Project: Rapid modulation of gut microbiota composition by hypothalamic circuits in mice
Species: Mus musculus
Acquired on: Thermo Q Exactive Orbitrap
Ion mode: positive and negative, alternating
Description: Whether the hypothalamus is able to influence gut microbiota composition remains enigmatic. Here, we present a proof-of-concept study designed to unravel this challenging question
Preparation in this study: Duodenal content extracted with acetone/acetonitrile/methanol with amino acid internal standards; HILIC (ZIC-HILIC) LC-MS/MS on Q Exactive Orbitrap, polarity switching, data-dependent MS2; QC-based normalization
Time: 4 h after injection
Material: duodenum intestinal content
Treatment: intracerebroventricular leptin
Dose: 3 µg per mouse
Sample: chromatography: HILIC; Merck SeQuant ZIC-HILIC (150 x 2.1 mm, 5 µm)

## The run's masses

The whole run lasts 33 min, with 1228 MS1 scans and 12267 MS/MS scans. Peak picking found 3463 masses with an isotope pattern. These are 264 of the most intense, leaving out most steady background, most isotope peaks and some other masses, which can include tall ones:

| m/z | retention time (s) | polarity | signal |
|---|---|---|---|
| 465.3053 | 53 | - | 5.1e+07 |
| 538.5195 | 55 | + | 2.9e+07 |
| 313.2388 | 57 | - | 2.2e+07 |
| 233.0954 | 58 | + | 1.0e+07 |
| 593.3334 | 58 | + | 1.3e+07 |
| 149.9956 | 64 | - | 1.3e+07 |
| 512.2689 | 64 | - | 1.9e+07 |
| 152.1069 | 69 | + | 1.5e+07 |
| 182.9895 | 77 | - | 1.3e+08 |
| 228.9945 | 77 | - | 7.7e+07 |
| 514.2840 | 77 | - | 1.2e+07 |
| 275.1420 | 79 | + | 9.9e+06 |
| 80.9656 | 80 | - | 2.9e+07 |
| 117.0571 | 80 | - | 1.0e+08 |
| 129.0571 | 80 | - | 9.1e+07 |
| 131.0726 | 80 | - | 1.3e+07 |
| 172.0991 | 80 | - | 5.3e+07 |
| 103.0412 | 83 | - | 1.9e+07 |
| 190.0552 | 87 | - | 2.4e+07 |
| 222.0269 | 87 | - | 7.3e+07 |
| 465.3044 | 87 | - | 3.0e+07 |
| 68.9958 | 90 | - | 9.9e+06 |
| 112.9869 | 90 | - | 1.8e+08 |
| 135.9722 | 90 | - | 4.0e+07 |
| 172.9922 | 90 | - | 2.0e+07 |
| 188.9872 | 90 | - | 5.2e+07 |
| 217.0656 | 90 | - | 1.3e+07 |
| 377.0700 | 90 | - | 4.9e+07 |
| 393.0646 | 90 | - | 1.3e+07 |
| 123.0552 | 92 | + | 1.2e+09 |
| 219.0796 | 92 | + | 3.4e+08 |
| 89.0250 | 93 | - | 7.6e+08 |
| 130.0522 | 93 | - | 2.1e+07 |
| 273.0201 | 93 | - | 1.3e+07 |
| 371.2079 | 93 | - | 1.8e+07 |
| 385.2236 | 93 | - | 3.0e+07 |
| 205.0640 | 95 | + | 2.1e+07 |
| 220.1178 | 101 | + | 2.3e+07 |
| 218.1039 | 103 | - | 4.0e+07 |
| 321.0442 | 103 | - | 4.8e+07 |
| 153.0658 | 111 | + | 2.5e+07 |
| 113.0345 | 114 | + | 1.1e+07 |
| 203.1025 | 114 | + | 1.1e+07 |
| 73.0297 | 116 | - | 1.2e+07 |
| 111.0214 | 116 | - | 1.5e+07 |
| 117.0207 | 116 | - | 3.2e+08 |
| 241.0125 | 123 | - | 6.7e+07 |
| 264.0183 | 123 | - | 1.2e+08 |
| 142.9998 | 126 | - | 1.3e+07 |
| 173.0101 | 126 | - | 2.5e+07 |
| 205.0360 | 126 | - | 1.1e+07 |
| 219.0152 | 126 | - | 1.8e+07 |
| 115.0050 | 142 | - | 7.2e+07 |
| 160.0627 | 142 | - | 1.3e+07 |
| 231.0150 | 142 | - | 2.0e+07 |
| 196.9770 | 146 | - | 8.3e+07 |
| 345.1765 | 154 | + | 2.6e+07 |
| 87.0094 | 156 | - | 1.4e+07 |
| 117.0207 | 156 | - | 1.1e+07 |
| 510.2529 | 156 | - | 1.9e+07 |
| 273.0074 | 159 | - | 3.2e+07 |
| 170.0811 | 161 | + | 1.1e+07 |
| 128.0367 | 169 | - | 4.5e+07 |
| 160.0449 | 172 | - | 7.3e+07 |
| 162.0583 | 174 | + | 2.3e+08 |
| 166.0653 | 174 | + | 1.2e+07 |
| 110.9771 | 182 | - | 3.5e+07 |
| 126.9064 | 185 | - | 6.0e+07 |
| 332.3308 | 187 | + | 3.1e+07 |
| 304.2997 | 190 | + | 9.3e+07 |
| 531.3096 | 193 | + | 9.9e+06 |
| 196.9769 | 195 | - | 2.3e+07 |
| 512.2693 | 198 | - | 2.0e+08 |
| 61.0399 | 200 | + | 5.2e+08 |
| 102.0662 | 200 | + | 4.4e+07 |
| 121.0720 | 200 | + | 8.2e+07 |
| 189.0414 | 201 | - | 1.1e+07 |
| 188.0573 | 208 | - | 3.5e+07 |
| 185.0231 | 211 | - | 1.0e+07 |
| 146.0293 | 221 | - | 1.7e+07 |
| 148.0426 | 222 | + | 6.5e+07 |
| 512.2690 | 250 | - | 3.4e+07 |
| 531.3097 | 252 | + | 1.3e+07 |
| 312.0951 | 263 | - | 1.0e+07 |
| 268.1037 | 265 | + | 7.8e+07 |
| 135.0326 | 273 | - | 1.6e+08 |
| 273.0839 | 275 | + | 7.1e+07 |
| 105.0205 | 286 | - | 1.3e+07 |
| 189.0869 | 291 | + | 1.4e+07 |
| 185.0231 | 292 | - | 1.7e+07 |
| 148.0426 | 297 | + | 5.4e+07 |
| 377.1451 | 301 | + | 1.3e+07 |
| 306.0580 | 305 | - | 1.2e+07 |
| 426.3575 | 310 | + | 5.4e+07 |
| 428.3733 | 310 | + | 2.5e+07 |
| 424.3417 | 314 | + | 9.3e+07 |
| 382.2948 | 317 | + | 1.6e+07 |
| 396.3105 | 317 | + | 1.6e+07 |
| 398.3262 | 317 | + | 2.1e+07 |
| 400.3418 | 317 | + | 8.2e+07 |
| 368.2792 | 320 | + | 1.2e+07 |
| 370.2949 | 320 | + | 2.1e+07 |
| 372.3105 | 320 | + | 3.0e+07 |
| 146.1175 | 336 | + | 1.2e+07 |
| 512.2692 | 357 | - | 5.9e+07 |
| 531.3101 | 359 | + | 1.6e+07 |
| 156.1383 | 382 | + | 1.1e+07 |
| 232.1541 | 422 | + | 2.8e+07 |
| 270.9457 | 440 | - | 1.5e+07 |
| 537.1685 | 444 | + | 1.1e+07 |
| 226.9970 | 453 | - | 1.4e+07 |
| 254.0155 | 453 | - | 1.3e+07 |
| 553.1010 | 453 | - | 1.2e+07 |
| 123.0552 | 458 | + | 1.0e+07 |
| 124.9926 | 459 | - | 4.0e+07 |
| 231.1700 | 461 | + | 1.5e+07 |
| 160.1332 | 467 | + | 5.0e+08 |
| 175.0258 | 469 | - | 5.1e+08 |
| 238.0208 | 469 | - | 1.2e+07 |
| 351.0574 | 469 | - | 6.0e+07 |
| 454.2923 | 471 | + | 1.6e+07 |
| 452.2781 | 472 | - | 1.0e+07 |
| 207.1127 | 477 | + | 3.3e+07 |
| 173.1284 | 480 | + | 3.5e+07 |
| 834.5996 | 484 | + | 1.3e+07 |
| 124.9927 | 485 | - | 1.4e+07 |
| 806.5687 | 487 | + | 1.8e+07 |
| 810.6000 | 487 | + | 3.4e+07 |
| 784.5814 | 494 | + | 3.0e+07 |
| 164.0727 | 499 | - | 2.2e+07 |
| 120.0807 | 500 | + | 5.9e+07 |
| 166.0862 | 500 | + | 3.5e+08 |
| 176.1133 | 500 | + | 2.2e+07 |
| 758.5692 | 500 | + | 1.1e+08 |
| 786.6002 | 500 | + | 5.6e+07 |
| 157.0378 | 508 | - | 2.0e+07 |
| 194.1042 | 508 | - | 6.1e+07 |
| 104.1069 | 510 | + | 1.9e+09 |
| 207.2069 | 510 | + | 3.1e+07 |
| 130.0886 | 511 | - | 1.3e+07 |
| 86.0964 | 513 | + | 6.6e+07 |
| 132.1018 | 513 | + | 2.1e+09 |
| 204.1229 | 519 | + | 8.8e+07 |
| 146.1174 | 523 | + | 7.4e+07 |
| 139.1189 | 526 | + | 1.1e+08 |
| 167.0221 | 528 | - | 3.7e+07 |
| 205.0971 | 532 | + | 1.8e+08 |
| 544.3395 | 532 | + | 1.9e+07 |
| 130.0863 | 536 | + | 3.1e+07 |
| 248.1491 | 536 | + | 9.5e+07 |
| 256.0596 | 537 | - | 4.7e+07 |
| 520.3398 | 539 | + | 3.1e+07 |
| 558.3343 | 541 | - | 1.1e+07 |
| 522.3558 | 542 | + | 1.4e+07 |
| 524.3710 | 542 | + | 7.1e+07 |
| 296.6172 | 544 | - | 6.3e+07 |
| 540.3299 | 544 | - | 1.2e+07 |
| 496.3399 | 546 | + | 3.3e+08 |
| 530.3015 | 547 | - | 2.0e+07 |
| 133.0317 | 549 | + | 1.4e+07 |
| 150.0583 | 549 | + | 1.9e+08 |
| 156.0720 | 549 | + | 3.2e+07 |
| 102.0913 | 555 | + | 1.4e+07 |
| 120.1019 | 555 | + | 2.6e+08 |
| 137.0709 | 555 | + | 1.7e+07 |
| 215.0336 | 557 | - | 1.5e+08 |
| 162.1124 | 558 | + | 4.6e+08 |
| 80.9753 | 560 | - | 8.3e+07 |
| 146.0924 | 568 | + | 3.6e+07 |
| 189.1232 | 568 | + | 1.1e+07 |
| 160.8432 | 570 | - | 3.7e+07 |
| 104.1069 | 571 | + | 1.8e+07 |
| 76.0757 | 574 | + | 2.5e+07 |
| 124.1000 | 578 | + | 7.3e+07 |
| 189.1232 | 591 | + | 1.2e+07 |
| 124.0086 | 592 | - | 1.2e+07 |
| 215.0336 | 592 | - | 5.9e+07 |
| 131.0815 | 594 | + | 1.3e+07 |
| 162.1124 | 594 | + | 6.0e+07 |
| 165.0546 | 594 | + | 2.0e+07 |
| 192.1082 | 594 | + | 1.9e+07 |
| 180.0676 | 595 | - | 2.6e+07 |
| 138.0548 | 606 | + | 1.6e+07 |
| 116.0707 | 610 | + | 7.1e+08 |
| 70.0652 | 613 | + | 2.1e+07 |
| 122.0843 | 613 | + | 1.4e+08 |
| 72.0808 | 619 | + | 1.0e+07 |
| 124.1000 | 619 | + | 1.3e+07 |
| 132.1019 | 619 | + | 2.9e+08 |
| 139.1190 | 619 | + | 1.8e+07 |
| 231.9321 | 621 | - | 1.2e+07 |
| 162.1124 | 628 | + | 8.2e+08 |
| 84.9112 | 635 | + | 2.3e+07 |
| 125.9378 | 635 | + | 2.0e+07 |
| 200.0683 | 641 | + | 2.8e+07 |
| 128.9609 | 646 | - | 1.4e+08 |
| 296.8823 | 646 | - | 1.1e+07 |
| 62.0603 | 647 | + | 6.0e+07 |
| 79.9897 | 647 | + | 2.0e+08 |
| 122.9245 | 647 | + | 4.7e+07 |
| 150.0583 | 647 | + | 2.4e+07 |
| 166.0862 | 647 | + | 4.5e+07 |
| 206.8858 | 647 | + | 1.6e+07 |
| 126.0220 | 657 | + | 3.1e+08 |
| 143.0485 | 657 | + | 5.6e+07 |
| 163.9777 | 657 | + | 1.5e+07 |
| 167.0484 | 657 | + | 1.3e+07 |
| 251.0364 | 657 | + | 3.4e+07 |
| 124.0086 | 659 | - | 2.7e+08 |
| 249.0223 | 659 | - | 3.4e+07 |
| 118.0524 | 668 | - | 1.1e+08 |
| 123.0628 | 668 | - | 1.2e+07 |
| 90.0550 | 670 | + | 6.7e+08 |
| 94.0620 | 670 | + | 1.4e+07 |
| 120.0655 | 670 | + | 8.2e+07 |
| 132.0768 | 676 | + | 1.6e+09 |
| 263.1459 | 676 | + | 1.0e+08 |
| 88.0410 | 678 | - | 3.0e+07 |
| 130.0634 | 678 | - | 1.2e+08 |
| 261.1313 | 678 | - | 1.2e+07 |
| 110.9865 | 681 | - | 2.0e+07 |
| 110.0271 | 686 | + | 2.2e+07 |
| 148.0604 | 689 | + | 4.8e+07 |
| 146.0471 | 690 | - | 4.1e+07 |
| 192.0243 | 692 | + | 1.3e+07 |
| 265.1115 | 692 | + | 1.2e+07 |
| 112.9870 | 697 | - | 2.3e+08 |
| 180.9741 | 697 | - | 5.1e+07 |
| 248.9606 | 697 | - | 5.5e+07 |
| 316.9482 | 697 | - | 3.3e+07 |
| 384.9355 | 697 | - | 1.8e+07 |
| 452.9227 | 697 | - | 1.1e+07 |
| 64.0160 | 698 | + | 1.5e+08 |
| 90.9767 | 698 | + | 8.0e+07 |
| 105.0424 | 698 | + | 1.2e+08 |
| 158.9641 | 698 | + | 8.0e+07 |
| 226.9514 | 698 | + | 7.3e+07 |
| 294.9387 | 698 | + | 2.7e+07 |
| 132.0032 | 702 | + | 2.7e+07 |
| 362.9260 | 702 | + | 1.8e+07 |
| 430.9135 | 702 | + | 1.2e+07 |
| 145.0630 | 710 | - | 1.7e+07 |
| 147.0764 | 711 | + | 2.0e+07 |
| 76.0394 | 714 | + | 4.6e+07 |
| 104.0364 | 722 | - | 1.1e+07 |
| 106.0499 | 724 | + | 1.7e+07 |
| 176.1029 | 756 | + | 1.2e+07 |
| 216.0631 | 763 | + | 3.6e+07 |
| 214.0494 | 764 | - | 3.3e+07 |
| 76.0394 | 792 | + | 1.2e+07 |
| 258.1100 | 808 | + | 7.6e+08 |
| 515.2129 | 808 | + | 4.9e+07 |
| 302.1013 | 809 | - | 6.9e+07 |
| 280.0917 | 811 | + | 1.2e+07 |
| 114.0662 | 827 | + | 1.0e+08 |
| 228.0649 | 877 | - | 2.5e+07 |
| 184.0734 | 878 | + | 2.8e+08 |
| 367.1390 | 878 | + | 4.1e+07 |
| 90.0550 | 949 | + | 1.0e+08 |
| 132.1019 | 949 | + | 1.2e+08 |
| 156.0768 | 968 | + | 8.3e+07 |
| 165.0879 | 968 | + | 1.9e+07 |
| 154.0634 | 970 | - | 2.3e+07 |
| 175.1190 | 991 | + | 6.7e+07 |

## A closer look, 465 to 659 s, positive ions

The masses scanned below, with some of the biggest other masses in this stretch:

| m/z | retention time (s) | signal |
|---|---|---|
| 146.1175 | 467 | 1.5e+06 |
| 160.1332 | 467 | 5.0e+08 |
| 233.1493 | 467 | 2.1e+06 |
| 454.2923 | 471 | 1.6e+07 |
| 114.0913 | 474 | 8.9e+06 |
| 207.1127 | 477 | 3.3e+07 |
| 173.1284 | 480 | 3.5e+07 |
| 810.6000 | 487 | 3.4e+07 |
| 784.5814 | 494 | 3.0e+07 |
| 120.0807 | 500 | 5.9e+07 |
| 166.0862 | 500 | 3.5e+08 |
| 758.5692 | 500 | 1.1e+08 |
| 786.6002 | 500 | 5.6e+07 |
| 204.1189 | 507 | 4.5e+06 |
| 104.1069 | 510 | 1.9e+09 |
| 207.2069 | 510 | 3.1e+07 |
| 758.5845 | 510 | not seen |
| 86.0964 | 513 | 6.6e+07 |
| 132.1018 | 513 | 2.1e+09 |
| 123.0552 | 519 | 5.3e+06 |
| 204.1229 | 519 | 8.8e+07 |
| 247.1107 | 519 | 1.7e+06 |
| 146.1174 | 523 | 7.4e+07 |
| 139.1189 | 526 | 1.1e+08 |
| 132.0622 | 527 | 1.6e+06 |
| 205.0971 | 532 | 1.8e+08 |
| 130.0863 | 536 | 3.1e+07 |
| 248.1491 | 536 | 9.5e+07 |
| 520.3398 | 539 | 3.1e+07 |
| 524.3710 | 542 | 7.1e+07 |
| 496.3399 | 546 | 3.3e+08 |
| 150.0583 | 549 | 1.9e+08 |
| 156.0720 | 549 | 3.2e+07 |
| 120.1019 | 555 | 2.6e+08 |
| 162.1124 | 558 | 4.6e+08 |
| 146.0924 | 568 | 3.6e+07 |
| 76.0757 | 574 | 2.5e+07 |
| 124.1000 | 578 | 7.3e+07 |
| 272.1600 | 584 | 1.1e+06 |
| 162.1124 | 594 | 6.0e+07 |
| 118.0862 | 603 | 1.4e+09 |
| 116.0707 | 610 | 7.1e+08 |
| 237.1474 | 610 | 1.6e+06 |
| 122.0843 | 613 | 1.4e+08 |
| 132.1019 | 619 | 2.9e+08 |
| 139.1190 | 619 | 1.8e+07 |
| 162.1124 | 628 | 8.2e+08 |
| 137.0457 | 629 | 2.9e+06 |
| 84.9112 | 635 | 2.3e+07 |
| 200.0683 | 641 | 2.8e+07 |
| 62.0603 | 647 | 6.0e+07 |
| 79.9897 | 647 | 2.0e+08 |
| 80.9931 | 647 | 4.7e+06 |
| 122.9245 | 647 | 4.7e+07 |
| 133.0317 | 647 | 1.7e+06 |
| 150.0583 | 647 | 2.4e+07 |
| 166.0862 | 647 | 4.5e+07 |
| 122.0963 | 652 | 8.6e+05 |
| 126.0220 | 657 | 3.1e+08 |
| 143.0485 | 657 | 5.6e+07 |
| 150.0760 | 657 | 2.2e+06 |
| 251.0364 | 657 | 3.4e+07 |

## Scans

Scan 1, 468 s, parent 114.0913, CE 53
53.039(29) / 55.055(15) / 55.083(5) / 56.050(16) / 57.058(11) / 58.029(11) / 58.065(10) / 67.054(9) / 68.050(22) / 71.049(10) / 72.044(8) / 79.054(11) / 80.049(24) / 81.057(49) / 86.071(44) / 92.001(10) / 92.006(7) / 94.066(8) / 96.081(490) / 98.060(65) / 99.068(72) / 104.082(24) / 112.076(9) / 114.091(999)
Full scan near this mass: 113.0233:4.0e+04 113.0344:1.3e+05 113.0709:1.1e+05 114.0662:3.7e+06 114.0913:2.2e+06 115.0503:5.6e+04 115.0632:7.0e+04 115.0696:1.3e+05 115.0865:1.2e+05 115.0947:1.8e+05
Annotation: C6H12NO+; most likely C6H11NO as [M+H]+. No structure assigned. Estimated probability 0.98.
Peak formulas, by exact mass: 53.039 = C4H5+ (loss of C2H7NO); 68.050 = C4H6N+ (loss of C2H6O); 80.049 = C5H6N+; 96.081 = C6H10N+ (loss of H2O); 98.060 = C5H8NO+ (loss of CH4); 114.091 = precursor

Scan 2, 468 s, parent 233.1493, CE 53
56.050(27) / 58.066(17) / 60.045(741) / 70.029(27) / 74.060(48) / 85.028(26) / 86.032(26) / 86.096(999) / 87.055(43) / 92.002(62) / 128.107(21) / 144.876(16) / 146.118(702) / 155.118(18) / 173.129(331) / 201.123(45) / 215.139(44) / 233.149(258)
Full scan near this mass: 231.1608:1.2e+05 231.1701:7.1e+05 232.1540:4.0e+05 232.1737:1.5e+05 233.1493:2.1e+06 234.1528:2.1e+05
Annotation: C10H21N2O4+; most likely C10H20N2O4 as [M+H]+. No structure assigned. Estimated probability 0.99. Likely class: Carboxylic acids and derivatives.
Peak formulas, by exact mass: 60.045 = C2H6NO+; 74.060 = C3H8NO+; 86.096 = C5H12N+; 87.055 = C3H7N2O+; 146.118 = C7H16NO2+ (loss of C3H5NO2); 173.129 = C8H17N2O2+ (loss of C2H4O2); 201.123 = C9H17N2O3+ (loss of CH4O); 215.139 = C10H19N2O3+ (loss of H2O); 233.149 = precursor
Ranked candidates for C10H20N2O4 [M+H]+: CCC(C)C(NC(=O)C(N)CO)C(=O)OC (in silico): 12%; not listed: 88%

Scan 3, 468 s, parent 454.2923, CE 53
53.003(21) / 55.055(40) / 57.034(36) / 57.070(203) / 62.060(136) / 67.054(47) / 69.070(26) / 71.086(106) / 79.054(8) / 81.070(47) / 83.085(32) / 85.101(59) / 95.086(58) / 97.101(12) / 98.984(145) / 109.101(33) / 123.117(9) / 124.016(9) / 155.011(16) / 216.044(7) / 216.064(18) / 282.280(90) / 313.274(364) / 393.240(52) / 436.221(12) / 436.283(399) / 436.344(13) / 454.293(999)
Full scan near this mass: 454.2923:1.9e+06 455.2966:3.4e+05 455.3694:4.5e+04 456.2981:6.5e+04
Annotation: Level 3: LPE 16:0 | C21H44NO7P | [M+H]+.
Peak formulas, by exact mass: 53.003 = C3HO+; 55.055 = C4H7+; 57.034 = C3H5O+; 57.070 = C4H9+; 62.060 = C2H8NO+; 67.054 = C5H7+; 69.070 = C5H9+; 71.086 = C5H11+; 81.070 = C6H9+; 83.085 = C6H11+; 85.101 = C6H13+; 95.086 = C7H11+; 98.984 = H4O4P+; 109.101 = C8H13+; 216.064 = C5H15NO6P+; 282.280 = C18H36NO+; 313.274 = C19H37O3+; 393.240 = C19H38O6P+ (loss of C2H7NO); 436.283 = C21H43NO6P+ (loss of H2O); 454.293 = precursor

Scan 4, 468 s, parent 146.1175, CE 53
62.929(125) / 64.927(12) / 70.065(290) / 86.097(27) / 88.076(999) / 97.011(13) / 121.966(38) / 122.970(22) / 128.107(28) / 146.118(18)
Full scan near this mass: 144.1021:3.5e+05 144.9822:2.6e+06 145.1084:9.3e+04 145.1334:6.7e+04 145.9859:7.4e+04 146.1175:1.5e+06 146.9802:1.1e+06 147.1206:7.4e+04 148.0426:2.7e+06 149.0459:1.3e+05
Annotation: Elutes with scan 2, whose fragments include this mass, so it may be a piece broken off in the ion source. From this scan alone: Composition C7H16NO2+; not identified further. Possibly formed in the source. Estimated probability 1.00.
Peak formulas, by exact mass: 70.065 = C4H8N+ (loss of C3H8O2); 88.076 = C4H10NO+ (loss of C3H6O); 146.118 = precursor

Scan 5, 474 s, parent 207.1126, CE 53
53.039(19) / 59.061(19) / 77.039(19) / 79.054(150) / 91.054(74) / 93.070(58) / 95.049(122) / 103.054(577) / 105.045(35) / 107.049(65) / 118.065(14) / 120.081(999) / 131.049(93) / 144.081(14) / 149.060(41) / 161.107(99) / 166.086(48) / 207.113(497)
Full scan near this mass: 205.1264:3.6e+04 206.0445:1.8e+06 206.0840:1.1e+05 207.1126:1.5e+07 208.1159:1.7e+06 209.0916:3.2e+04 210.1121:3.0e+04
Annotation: C11H15N2O2+; most likely C11H14N2O2 as [M+H]+. No structure assigned. Estimated probability 1.00. Likely class: Carboxylic acids and derivatives.
Peak formulas, by exact mass: 79.054 = C6H7+; 91.054 = C7H7+; 93.070 = C7H9+; 95.049 = C6H7O+; 103.054 = C8H7+; 107.049 = C7H7O+; 120.081 = C8H10N+ (loss of C3H5NO2); 131.049 = C9H7O+ (loss of C2H8N2O); 149.060 = C9H9O2+ (loss of C2H6N2); 161.107 = C10H13N2+ (loss of CH2O2); 166.086 = C9H12NO2+ (loss of C2H3N); 207.113 = precursor
Ranked candidates for C11H14N2O2 [M+H]+: CC(N)=NC(Cc1ccccc1)C(=O)O (in silico): 17%; not listed: 83%

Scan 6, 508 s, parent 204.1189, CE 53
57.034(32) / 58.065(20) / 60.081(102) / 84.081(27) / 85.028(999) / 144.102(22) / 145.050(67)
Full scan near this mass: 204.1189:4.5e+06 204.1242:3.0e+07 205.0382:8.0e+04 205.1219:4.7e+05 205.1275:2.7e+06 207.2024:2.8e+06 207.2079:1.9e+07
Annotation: No confident formula. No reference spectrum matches. The spectrum may be mixed.

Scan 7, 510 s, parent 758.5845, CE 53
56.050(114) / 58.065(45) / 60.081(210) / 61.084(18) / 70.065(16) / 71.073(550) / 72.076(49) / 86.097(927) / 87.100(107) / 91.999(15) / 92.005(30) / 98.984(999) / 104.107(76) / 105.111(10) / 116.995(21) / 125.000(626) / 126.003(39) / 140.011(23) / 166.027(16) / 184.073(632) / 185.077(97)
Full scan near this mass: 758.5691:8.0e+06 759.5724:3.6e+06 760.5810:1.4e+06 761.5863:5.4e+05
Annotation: By mass alone: 104.107 C5H14NO+, 86.097 C5H12N+, 60.081 C3H10N+, 56.050 C3H6N+. No confident formula. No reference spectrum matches.

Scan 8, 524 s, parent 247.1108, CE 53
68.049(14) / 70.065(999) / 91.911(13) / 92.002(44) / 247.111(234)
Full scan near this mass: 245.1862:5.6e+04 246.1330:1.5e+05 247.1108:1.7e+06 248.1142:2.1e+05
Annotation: Likely Prolyl-Methionine, CSCCC(NC(=O)C1CCCN1)C(=O)O or a close isomer (C10H18N2O3S, [M+H]+). Estimated probability 0.70. Likely class: Carboxylic acids and derivatives. A better scan would help confirm this.
Peak formulas, by exact mass: 70.065 = C4H8N+; 247.111 = precursor

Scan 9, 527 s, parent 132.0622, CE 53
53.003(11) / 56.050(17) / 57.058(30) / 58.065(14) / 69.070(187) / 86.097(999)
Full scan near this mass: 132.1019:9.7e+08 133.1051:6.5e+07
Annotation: By mass alone: 69.070 C5H9+. No confident formula. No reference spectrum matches. The spectrum may be mixed.

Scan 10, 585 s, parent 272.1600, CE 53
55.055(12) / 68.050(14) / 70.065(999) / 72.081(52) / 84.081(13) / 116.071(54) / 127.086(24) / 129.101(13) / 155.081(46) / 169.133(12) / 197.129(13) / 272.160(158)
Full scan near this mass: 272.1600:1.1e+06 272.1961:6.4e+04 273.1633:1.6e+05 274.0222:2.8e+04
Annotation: Likely Pro-Val-Gly, CC(C)C(NC(=O)C1CCCN1)C(=O)NCC(=O)O or a close isomer (C12H21N3O4, [M+H]+). Estimated probability 0.78. Likely class: Carboxylic acids and derivatives.
Peak formulas, by exact mass: 70.065 = C4H8N+; 72.081 = C4H10N+; 116.071 = C5H10NO2+; 155.081 = C7H11N2O2+; 272.160 = precursor

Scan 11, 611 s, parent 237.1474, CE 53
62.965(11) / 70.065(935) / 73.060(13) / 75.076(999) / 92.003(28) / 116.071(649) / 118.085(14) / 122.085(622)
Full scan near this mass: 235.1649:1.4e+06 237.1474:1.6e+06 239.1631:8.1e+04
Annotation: By mass alone: 70.065 C4H8N+. No confident formula. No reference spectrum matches.

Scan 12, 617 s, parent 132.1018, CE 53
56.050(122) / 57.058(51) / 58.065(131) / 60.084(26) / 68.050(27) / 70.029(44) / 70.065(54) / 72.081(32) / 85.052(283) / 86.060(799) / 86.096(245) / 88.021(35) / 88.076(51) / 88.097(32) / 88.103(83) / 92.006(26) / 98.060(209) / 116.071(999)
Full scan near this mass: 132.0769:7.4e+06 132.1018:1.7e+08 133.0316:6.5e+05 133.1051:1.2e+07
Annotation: C6H14NO2+; most likely C6H13NO2 as [M+H]+. No structure assigned. Estimated probability 0.75.
Peak formulas, by exact mass: 56.050 = C3H6N+ (loss of C3H8O2); 58.065 = C3H8N+ (loss of C3H6O2); 70.029 = C3H4NO+; 70.065 = C4H8N+ (loss of C2H6O2); 86.060 = C4H8NO+ (loss of C2H6O); 86.096 = C5H12N+ (loss of CH2O2); 88.076 = C4H10NO+ (loss of C2H4O); 98.060 = C5H8NO+; 116.071 = C5H10NO2+ (loss of CH4)

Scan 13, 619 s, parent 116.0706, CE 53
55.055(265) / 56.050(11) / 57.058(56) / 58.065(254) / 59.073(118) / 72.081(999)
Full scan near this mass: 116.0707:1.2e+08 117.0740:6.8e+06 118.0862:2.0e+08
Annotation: Composition C5H10NO2+; not identified further. Estimated probability 1.00.
Peak formulas, by exact mass: 55.055 = C4H7+ (loss of CH3NO2); 58.065 = C3H8N+ (loss of C2H2O2); 72.081 = C4H10N+ (loss of CO2)

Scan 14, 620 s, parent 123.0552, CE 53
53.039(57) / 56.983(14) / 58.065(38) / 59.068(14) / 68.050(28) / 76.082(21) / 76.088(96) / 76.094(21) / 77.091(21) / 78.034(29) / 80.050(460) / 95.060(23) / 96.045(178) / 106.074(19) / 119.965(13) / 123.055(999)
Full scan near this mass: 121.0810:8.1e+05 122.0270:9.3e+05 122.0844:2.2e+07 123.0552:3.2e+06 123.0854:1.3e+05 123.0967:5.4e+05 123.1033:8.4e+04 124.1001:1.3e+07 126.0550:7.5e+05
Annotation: Formula C6H6N2O, ion [M+H]+. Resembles Nicotinamide (NC(=O)c1cccnc1) but not peak for peak; possibly an isomer. (Pyridines and derivatives).
Peak formulas, by exact mass: 53.039 = C4H5+ (loss of C2H2N2O); 68.050 = C4H6N+ (loss of C2HNO); 78.034 = C5H4N+ (loss of CH3NO); 80.050 = C5H6N+ (loss of HNCO); 96.045 = C5H6NO+ (loss of HCN); 123.055 = precursor

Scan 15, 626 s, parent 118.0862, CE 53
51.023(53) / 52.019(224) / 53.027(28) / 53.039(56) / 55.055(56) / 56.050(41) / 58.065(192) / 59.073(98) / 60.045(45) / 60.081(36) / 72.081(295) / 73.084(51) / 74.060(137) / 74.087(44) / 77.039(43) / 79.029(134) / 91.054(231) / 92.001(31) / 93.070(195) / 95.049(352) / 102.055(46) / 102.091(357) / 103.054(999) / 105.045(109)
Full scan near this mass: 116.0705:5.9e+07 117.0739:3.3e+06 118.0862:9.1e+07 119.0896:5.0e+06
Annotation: Composition C5H12NO2+; not identified further. Possibly formed in the source. Some main peaks are unassigned, so the spectrum may be mixed.

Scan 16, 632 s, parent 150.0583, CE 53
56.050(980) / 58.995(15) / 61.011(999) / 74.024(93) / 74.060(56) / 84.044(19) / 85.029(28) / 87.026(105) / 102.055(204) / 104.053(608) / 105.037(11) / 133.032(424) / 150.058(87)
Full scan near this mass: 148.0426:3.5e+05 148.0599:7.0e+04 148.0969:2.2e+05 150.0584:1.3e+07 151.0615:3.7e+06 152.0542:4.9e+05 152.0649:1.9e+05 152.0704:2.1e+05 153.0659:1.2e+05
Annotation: Methionine, C5H11NO2S, [M+H]+, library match (level 2). SMILES CSCCC(N)C(=O)O. Class: Organic acids and derivatives > Carboxylic acids and derivatives.
Peak formulas, by exact mass: 56.050 = C3H6N+ (loss of C2H6O2S); 58.995 = C2H3S+ (loss of C3H9NO2); 61.011 = C2H5S+ (loss of C3H7NO2); 74.024 = C2H4NO2+ (loss of C3H8S); 74.060 = C3H8NO+ (loss of C2H4OS); 84.044 = C4H6NO+; 85.029 = C4H5O2+; 87.026 = C4H7S+ (loss of CH5NO2); 102.055 = C4H8NO2+ (loss of CH4S); 104.053 = C4H10NS+ (loss of CH2O2); 105.037 = C4H9OS+ (loss of CH3NO); 133.032 = C5H9O2S+ (loss of NH3); 150.058 = precursor

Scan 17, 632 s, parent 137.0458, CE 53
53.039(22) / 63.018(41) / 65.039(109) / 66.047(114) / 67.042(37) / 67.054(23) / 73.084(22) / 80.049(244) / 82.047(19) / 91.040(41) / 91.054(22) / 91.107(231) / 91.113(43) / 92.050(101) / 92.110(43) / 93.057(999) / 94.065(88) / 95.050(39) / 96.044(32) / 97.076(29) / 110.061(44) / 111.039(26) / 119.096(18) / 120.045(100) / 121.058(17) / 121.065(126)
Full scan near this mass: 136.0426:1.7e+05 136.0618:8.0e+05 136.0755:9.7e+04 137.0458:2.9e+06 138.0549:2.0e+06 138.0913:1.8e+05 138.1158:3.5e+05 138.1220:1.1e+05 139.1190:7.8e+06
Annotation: Ion formula probably C5H5N4O+.

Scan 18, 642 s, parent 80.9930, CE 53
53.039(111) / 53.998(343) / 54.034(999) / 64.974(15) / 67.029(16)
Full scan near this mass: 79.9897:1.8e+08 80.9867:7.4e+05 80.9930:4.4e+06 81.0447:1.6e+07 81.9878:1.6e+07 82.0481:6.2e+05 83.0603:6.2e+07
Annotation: No confident formula. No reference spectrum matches. The spectrum may be mixed.

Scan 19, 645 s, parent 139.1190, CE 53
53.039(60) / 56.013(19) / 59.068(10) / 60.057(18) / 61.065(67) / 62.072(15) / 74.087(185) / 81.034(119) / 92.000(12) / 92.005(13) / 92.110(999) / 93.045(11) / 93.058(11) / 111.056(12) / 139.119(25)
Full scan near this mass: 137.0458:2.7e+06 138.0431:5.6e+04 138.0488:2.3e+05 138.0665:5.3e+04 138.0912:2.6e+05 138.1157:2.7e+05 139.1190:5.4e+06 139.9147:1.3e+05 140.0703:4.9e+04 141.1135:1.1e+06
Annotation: No confident formula. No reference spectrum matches.

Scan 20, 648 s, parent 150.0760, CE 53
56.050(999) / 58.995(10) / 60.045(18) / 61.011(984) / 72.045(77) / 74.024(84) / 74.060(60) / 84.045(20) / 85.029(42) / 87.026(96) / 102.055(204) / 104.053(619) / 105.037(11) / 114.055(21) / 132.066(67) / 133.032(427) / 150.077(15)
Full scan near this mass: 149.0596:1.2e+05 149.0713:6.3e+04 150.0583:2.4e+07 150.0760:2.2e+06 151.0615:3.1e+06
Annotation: C5H12NO4+; most likely C5H11NO4 as [M+H]+. No structure assigned. Some main peaks are unassigned, so the spectrum may be mixed. The spectrum may be mixed.

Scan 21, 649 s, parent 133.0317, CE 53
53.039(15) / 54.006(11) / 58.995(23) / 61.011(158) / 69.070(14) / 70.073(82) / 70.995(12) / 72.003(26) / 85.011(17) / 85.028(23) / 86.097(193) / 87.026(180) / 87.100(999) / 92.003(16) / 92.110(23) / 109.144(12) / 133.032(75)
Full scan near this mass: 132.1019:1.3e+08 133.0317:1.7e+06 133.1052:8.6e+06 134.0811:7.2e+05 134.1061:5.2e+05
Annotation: This mass peaks at the same time as that of scan 16, and the two masses fit one molecule, C5H11NO2S, as [M+H]+ there and [M+H-NH3]+ here. From this scan alone: No confident formula. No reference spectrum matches. The spectrum may be mixed.

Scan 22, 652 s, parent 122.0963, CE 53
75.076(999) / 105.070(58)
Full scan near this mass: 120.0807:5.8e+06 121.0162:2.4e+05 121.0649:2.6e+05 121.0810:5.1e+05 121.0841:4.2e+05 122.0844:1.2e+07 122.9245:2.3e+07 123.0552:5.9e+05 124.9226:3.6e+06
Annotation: Composition C8H12N+; not identified further. A better scan would help confirm this. Some main peaks are unassigned, so the spectrum may be mixed. The spectrum may be mixed.

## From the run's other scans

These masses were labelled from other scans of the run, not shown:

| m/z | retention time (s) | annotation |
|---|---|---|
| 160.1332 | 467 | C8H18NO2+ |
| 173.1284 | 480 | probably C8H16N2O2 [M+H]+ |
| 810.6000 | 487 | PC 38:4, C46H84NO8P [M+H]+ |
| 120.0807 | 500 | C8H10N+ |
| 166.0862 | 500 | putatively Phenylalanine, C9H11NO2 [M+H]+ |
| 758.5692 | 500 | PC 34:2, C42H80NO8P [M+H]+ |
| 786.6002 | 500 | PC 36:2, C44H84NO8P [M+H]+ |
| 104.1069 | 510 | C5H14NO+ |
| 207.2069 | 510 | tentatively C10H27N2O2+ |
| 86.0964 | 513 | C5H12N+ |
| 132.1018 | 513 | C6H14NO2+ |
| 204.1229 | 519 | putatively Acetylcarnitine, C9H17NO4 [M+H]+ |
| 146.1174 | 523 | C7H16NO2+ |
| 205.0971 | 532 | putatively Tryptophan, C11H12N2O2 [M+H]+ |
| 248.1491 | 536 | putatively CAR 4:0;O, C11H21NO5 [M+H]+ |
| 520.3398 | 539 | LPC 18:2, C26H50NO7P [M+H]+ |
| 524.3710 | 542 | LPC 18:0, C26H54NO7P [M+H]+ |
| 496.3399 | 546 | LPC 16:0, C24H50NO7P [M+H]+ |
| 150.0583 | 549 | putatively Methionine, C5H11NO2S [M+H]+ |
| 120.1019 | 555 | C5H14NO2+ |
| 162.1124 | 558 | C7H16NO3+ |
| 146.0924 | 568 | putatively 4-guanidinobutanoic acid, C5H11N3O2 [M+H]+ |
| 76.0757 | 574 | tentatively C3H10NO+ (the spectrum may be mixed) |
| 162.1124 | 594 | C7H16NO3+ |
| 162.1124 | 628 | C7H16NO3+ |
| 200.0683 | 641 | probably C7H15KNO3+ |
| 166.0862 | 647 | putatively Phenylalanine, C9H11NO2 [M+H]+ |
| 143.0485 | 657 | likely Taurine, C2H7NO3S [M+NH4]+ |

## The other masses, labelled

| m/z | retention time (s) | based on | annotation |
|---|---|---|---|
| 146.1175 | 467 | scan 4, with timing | C7H16NO2+, probably an in-source fragment of the molecule that gives 233.1493 (C10H20N2O4) |
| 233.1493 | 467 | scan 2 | probably C10H20N2O4 [M+H]+ |
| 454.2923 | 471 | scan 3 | LPE 16:0, C21H44NO7P [M+H]+ |
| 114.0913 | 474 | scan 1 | probably C6H11NO [M+H]+ |
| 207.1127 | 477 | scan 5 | probably C11H14N2O2 [M+H]+ |
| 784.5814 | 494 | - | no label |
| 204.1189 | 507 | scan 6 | no label |
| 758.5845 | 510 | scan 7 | no label |
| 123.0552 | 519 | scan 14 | tentatively Nicotinamide or an isomer, C6H6N2O [M+H]+ |
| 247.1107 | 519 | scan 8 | likely Prolyl-Methionine or an isomer, C10H18N2O3S [M+H]+ |
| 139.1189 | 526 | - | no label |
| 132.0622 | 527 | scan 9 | no label |
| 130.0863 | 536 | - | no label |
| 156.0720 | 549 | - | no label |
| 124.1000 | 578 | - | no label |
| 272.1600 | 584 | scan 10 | likely Pro-Val-Gly or an isomer, C12H21N3O4 [M+H]+ |
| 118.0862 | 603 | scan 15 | probably C5H12NO2+ (the spectrum may be mixed) |
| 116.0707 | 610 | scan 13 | C5H10NO2+ |
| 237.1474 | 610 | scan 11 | no label |
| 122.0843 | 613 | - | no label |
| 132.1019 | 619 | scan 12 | probably C6H13NO2 [M+H]+ |
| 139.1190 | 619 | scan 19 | no label |
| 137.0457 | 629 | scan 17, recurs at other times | tentatively C5H5N4O+ (perhaps background, or a peak's tail) |
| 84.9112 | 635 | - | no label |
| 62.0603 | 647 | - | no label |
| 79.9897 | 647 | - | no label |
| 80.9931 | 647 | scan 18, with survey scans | probably an isotope peak of 79.9897 |
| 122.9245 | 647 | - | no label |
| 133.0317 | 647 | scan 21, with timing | probably [M+H-NH3]+ of the molecule that gives 150.0583 (putatively Methionine) |
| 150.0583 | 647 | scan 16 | putatively Methionine, C5H11NO2S [M+H]+ |
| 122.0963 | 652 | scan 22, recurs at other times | probably C8H12N+ (the spectrum may be mixed) (perhaps background, or a peak's tail) |
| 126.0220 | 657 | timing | probably [M+H]+ of the molecule that gives 143.0485 (likely Taurine) |
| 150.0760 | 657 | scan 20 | probably C5H11NO4 [M+H]+ (the spectrum may be mixed) |
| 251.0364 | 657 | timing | probably [2M+H]+ of the molecule that gives 143.0485 (likely Taurine) |

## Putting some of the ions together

- At 467 s, 2 masses probably come from one molecule, C10H20N2O4: 233.1493 [M+H]+ and 146.1175 fragment.
- At 647 s, 2 masses probably come from one molecule, putatively Methionine (C5H11NO2S): 150.0583 [M+H]+ and 133.0317 [M+H-NH3]+.
- At 657 s, 3 masses probably come from one molecule, likely Taurine (C2H7NO3S): 143.0485 [M+NH4]+, 126.0220 [M+H]+ and 251.0364 [2M+H]+.